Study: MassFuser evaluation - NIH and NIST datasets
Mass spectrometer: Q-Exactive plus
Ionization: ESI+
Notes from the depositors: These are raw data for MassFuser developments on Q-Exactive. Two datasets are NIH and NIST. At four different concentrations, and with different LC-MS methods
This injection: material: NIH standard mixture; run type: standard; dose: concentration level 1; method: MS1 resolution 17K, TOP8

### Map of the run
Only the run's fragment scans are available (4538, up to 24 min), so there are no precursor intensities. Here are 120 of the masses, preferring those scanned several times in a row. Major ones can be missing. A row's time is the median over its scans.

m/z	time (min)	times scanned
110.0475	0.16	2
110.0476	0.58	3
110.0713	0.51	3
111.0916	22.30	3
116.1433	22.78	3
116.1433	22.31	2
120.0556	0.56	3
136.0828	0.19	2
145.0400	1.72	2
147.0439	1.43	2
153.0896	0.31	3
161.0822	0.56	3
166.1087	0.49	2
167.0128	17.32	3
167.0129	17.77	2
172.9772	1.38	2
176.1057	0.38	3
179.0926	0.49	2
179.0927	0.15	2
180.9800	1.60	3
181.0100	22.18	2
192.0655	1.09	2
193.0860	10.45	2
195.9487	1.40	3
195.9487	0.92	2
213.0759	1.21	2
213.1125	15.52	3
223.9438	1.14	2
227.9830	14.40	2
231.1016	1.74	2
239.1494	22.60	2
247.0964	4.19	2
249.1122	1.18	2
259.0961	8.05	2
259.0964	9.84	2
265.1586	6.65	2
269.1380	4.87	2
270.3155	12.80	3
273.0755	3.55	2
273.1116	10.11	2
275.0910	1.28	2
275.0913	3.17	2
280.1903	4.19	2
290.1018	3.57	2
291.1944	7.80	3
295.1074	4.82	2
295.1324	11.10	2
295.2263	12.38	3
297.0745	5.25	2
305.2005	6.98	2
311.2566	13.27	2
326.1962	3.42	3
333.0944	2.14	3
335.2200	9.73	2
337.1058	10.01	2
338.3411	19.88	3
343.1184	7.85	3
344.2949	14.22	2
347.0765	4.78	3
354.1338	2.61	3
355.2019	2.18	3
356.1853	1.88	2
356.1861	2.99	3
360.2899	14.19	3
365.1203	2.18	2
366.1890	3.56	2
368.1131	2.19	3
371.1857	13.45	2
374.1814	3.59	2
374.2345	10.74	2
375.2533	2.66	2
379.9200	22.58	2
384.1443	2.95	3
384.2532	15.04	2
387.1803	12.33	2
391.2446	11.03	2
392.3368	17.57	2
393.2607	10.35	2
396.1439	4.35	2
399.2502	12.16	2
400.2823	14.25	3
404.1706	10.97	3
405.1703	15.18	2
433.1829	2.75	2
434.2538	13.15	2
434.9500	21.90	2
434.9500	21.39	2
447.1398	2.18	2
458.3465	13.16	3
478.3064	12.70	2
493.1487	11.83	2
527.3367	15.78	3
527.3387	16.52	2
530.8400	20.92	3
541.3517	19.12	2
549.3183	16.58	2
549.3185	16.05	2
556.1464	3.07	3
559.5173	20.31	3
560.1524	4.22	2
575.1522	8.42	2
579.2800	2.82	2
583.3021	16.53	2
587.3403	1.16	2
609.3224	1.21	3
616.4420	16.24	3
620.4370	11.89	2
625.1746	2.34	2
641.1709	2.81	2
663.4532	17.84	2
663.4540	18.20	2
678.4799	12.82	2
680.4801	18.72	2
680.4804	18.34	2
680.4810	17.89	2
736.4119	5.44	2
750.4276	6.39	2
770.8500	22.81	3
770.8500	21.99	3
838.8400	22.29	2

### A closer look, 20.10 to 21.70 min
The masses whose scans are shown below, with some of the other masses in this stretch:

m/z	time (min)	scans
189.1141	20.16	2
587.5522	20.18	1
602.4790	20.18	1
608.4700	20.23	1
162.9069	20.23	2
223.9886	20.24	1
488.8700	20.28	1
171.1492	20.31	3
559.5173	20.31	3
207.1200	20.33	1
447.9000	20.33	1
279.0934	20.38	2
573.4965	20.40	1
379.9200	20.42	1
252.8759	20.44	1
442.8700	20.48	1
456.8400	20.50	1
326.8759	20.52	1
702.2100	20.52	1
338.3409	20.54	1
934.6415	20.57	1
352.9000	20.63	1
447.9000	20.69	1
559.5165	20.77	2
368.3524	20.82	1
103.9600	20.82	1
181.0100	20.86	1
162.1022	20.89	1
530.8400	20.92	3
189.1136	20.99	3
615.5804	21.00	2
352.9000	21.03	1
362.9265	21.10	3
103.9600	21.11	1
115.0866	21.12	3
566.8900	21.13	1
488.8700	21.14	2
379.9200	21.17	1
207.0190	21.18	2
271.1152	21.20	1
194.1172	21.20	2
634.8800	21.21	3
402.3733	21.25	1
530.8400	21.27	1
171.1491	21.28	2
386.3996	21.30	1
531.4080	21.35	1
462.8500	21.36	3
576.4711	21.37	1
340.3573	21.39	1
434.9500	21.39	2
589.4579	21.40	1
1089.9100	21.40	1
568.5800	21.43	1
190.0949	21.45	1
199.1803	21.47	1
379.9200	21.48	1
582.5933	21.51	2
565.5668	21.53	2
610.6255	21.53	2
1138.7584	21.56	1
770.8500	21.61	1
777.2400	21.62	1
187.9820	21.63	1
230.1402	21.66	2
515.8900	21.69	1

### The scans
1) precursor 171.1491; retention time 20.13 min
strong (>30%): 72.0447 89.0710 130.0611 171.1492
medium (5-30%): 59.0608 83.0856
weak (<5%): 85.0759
[M+H]+ of C9H18N2O; best candidate, uncertain: 3-Cyclohexyl-1,1-dimethylurea, CN(C)C(=O)NC1CCCCC1.
Ranked candidates for C9H18N2O [M+H]+:
- 0.52 3-Cyclohexyl-1,1-dimethylurea, CN(C)C(=O)NC1CCCCC1
- 0.48 not listed
Peaks:
- m/z 171.1492 C9H19N2O+ precursor
- m/z 89.0710 C3H9N2O+ (loss of C6H10)
- m/z 85.0759 C4H9N2+ (loss of C5H10O)
- m/z 83.0856 C6H11+ (loss of C3H8N2O)
- m/z 72.0447 C3H6NO+ (loss of C6H13N)
- m/z 59.0608 C2H7N2+ (loss of C7H12O)

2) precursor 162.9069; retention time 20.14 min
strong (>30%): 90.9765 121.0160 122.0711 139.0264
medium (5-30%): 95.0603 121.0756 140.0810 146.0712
No confident match or formula.

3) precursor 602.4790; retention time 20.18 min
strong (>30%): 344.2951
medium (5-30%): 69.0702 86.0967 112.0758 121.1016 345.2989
Candidate ion formulas, none certain: C37H64NO5+, score 0.81. If C37H64NO5+: fragment formulas: 344.2951 C23H38NO+, 121.1016 C9H13+, 69.0702 C5H9+.

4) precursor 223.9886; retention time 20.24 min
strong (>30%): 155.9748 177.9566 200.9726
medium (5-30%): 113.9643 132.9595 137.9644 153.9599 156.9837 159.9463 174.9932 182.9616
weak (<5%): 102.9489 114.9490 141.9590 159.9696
Likely inorganic or metal-containing ion.

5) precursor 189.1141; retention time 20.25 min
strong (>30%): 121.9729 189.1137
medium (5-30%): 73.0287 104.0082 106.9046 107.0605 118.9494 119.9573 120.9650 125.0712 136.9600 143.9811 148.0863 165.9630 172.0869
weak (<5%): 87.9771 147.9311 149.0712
Best ion formula, uncertain: C10H13N4+. This ion alone may not settle the call. Much of the strong signal is not assigned to this ion.

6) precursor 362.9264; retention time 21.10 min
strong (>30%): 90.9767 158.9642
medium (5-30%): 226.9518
Likely salt cluster ion.

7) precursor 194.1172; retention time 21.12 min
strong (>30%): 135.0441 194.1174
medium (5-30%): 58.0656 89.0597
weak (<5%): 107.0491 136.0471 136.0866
[M]+ of C11H16NO2; best candidate, uncertain: (4-carboxyphenyl)methyl-trimethylazanium, C[N+](C)(C)Cc1ccc(C(=O)O)cc1.
Ranked candidates for C11H16NO2 [M]+:
- 0.56 (4-carboxyphenyl)methyl-trimethylazanium, C[N+](C)(C)Cc1ccc(C(=O)O)cc1
- 0.06 (3-carboxyphenyl)methyl-trimethylazanium, C[N+](C)(C)Cc1cccc(C(=O)O)c1
- 0.38 not listed
Peaks:
- m/z 194.1174 C11H16NO2+ precursor
- m/z 135.0441 C8H7O2+ (loss of C3H9N)
- m/z 107.0491 C7H7O+ (loss of C4H9NO)
- m/z 58.0656 C3H8N+ (loss of C8H8O2)

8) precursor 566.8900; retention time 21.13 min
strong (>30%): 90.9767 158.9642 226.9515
Likely salt cluster ion.

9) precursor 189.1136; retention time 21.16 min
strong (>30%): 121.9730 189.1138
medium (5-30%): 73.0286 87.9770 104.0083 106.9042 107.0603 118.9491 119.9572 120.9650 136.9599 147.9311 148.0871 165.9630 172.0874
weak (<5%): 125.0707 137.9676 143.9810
Likely inorganic or metal-containing ion. A better scan would help confirm this.

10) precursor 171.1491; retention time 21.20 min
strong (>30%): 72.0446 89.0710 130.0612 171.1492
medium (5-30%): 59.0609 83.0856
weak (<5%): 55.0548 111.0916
Likely formula C9H18N2O ([M+H]+, ion C9H19N2O+).
Ranked candidates for C9H18N2O [M+H]+:
- 0.15 3-Cyclohexyl-1,1-dimethylurea, CN(C)C(=O)NC1CCCCC1
- 0.85 not listed
Peaks:
- m/z 171.1492 C9H19N2O+ precursor
- m/z 111.0916 C6H11N2+ (loss of C3H8O)
- m/z 89.0710 C3H9N2O+ (loss of C6H10)
- m/z 83.0856 C6H11+ (loss of C3H8N2O)
- m/z 72.0446 C3H6NO+ (loss of C6H13N)
- m/z 59.0609 C2H7N2+ (loss of C7H12O)
- m/z 55.0548 C4H7+ (loss of C5H12N2O)

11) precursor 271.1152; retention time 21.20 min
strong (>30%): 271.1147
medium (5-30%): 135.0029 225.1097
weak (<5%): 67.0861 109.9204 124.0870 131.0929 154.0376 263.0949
Mass differences fit CH2O2 to 225.1097. Low-mass fragments fit 124.0870 C6H10N3+.

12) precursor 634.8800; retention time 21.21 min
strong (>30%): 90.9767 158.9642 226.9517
Likely salt cluster ion.

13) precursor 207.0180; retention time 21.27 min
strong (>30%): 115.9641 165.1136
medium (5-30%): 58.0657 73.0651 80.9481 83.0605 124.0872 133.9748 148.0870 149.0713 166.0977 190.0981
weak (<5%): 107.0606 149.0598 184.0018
Low-mass fragments fit 83.0605 C4H7N2+, 58.0657 C3H8N+.

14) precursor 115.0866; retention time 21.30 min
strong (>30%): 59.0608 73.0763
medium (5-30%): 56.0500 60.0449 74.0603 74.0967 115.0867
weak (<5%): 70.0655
Likely formula C5H10N2O ([M+H]+, ion C5H11N2O+).
Ranked candidates for C5H10N2O [M+H]+:
- 0.12 N-(1-aminopropylidene)acetamide, CCC(N)=NC(C)=O
- 0.05 N-ethanimidoyl-N-methylacetamide, CC(=N)N(C)C(C)=O
- 0.83 not listed
Peaks:
- m/z 115.0867 C5H11N2O+ precursor
- m/z 74.0603 C3H8NO+ (loss of C2H3N)
- m/z 73.0763 C3H9N2+ (loss of C2H2O)
- m/z 70.0655 C4H8N+ (loss of CH3NO)
- m/z 60.0449 C2H6NO+ (loss of C3H5N)
- m/z 59.0608 C2H7N2+ (loss of C3H4O)
- m/z 56.0500 C3H6N+ (loss of C2H5NO)

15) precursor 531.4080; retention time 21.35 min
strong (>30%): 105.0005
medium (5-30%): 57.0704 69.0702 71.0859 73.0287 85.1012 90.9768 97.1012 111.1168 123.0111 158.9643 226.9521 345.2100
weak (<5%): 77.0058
[M+H]+ of C30H58O5S; probably CCCCCCCCCCCCOC(=O)CCSCCC(=O)OCCCCCCC(O)CCCCC or a near isomer.
Peaks:
- m/z 345.2100 C18H33O4S+ (loss of C12H26O)
- m/z 123.0111 C3H7O3S+
- m/z 111.1168 C8H15+
- m/z 105.0005 C3H5O2S+
- m/z 97.1012 C7H13+
- m/z 85.1012 C6H13+
- m/z 77.0058 C2H5OS+
- m/z 73.0287 C3H5O2+
- m/z 71.0859 C5H11+
- m/z 69.0702 C5H9+
- m/z 57.0704 C4H9+

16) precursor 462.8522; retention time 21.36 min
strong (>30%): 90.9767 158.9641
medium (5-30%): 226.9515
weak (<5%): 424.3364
Probably not a sample metabolite as such: salt cluster ion, C4H8O10Cl2Na6K+.

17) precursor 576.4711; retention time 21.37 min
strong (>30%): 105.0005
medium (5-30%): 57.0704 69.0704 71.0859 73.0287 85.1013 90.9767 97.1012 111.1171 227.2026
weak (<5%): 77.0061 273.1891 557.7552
Low-mass fragments fit 111.1171 C8H15+, 97.1012 C7H13+, 85.1013 C6H13+, 73.0287 C3H5O2+, 71.0859 C5H11+, 69.0704 C5H9+, 57.0704 C4H9+.

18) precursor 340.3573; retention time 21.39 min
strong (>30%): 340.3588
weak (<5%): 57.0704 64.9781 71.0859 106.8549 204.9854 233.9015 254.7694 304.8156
Best ion formula, uncertain: C22H46NO+.

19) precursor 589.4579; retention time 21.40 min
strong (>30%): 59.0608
Best ion formula, uncertain: C35H61N2O5+.
Peaks:
- m/z 59.0608 C2H7N2+

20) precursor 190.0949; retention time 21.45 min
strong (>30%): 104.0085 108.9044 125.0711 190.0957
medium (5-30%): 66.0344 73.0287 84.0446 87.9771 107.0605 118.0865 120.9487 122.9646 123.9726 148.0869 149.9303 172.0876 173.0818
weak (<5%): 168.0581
Low-mass fragments fit 148.0869 C8H10N3+, 125.0711 C6H9N2O+, 118.0865 C5H12NO2+, 107.0605 C6H7N2+, 84.0446 C4H6NO+, 66.0344 C4H4N+.

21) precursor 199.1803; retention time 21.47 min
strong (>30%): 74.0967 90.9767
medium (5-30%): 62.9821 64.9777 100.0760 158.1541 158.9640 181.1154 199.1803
Best ion formula, uncertain: C11H23N2O+. This spectrum alone may not be enough to confirm it. Much of the strong signal is not assigned to this ion.

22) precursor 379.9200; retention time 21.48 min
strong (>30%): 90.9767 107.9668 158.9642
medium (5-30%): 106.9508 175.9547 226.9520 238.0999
Likely inorganic or metal-containing ion.

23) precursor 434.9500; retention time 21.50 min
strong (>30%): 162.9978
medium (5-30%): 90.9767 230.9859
Likely inorganic or metal-containing ion.

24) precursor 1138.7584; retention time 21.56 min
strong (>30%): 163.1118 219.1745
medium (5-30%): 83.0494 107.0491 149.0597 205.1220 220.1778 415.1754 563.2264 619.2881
Low-mass fragments fit 163.1118 C11H15O+, 107.0491 C7H7O+, 83.0494 C5H7O+.

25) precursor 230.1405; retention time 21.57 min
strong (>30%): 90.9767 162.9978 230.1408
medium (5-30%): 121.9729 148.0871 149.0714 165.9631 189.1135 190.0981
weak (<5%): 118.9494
Best ion formula, uncertain: C12H16N5+. This spectrum alone may not be enough to confirm it.

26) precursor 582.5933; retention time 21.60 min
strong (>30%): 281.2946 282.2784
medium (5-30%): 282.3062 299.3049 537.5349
Tentatively N-[2-(hexadecanoylamino)ethyl]octadecanamide, CCCCCCCCCCCCCCCCCC(=O)NCCNC(=O)CCCCCCCCCCCCCCC or a related isomer (C36H72N2O2, [M+NH4]+).
Peaks:
- m/z 537.5349 C34H69N2O2+ (loss of C2H7N)
- m/z 299.3049 C18H39N2O+
- m/z 282.2784 C18H36NO+
- m/z 281.2946 C18H37N2+

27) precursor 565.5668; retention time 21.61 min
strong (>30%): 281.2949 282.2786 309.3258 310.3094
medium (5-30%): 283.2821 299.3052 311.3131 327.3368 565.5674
Appears at about the same time as scan 26, and the two masses fit one molecule, C36H72N2O2, as [M+NH4]+ there and [M+H]+ here. [M+H]+ of C36H72N2O2; probably N-[2-(hexadecanoylamino)ethyl]octadecanamide, CCCCCCCCCCCCCCCCCC(=O)NCCNC(=O)CCCCCCCCCCCCCCC or a near isomer.
Peaks:
- m/z 565.5674 C36H73N2O2+ precursor
- m/z 327.3368 C20H43N2O+
- m/z 310.3094 C20H40NO+
- m/z 309.3258 C20H41N2+
- m/z 299.3052 C18H39N2O+
- m/z 282.2786 C18H36NO+
- m/z 281.2949 C18H37N2+

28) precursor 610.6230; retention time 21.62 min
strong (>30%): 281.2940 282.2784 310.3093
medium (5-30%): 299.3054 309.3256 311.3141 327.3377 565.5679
Candidate ion formulas, none certain: C38H80N3O2+, score 0.36.

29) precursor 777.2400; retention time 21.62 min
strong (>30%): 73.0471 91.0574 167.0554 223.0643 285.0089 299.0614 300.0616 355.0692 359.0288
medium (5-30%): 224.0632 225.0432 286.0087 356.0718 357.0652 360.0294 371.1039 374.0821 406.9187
Likely siloxane background ion.

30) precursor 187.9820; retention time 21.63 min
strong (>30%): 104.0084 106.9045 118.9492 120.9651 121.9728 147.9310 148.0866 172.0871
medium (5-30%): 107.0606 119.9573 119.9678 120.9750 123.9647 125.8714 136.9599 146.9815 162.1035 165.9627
Likely inorganic or metal-containing ion.

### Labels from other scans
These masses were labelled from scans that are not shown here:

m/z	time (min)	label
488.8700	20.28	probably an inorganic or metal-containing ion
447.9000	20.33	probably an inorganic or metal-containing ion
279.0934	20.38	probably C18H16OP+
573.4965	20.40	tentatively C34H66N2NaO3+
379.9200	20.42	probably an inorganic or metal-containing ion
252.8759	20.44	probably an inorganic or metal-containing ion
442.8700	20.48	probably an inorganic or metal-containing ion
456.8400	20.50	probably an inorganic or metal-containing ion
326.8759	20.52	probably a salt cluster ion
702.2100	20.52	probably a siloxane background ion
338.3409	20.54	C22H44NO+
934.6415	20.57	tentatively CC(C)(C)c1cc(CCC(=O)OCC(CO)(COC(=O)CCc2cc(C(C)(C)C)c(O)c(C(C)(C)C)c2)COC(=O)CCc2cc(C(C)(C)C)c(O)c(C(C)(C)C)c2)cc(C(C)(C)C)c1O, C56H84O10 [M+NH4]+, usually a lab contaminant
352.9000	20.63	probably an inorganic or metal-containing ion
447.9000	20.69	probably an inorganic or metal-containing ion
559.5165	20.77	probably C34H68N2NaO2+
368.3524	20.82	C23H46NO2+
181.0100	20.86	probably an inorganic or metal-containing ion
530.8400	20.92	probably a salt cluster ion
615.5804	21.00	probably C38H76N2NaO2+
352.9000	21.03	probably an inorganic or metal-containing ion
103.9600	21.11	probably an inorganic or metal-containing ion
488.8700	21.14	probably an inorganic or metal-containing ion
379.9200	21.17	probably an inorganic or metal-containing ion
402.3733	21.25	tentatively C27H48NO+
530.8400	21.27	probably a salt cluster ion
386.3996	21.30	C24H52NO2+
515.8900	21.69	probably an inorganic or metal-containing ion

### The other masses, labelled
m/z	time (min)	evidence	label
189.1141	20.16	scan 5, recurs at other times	tentatively C10H13N4+ (the spectrum may be mixed) (perhaps background, or a peak's tail)
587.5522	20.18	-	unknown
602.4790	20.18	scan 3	unknown
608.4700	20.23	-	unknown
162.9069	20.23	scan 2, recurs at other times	unknown (perhaps background, or a peak's tail)
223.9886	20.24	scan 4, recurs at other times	probably an inorganic or metal-containing ion (perhaps background, or a peak's tail)
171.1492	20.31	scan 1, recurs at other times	tentatively 3-Cyclohexyl-1,1-dimethylurea, C9H18N2O [M+H]+ (perhaps background, or a peak's tail)
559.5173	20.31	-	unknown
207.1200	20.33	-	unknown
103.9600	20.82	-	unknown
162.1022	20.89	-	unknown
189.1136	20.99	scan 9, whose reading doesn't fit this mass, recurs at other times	unknown (perhaps background, or a peak's tail)
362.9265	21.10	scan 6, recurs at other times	probably a salt cluster ion (perhaps background, or a peak's tail)
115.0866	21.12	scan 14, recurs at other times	probably C5H10N2O [M+H]+ (perhaps background, or a peak's tail)
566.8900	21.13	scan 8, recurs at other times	probably a salt cluster ion (perhaps background, or a peak's tail)
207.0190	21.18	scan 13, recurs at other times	unknown (perhaps background, or a peak's tail)
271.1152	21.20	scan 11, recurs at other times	unknown (perhaps background, or a peak's tail)
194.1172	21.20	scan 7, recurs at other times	tentatively (4-carboxyphenyl)methyl-trimethylazanium, C11H16NO2 [M]+, usually a lab contaminant (perhaps background, or a peak's tail)
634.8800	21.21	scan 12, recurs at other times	probably a salt cluster ion (perhaps background, or a peak's tail)
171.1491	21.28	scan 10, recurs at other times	probably C9H18N2O [M+H]+ (perhaps background, or a peak's tail)
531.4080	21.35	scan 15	likely CCCCCCCCCCCCOC(=O)CCSCCC(=O)OCCCCCCC(O)CCCCC or an isomer, C30H58O5S [M+H]+, usually a lab contaminant
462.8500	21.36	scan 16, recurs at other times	probably a salt cluster ion (perhaps background, or a peak's tail)
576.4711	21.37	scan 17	unknown
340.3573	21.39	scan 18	tentatively C22H46NO+
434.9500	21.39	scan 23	probably an inorganic or metal-containing ion
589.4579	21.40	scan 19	tentatively C35H61N2O5+
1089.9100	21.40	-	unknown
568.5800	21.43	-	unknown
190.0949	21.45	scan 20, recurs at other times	unknown (perhaps background, or a peak's tail)
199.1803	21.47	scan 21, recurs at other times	tentatively C11H23N2O+ (the spectrum may be mixed) (perhaps background, or a peak's tail)
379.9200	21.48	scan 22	probably an inorganic or metal-containing ion
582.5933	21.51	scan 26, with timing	probably [M+NH4]+ of the molecule that gives 565.5668 (likely N-[2-(hexadecanoylamino)ethyl]octadecanamide or an isomer), usually a lab contaminant
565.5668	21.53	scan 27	likely N-[2-(hexadecanoylamino)ethyl]octadecanamide or an isomer, C36H72N2O2 [M+H]+, usually a lab contaminant
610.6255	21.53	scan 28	unknown
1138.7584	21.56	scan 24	unknown
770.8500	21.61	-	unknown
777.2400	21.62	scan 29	probably a siloxane background ion
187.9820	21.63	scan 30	probably an inorganic or metal-containing ion
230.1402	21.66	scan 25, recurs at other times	tentatively C12H16N5+ (perhaps background, or a peak's tail)

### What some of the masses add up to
- At 21.53 min, 2 masses probably come from one molecule, likely N-[2-(hexadecanoylamino)ethyl]octadecanamide or an isomer (C36H72N2O2), usually a lab contaminant: 565.5668 [M+H]+ and 582.5933 [M+NH4]+.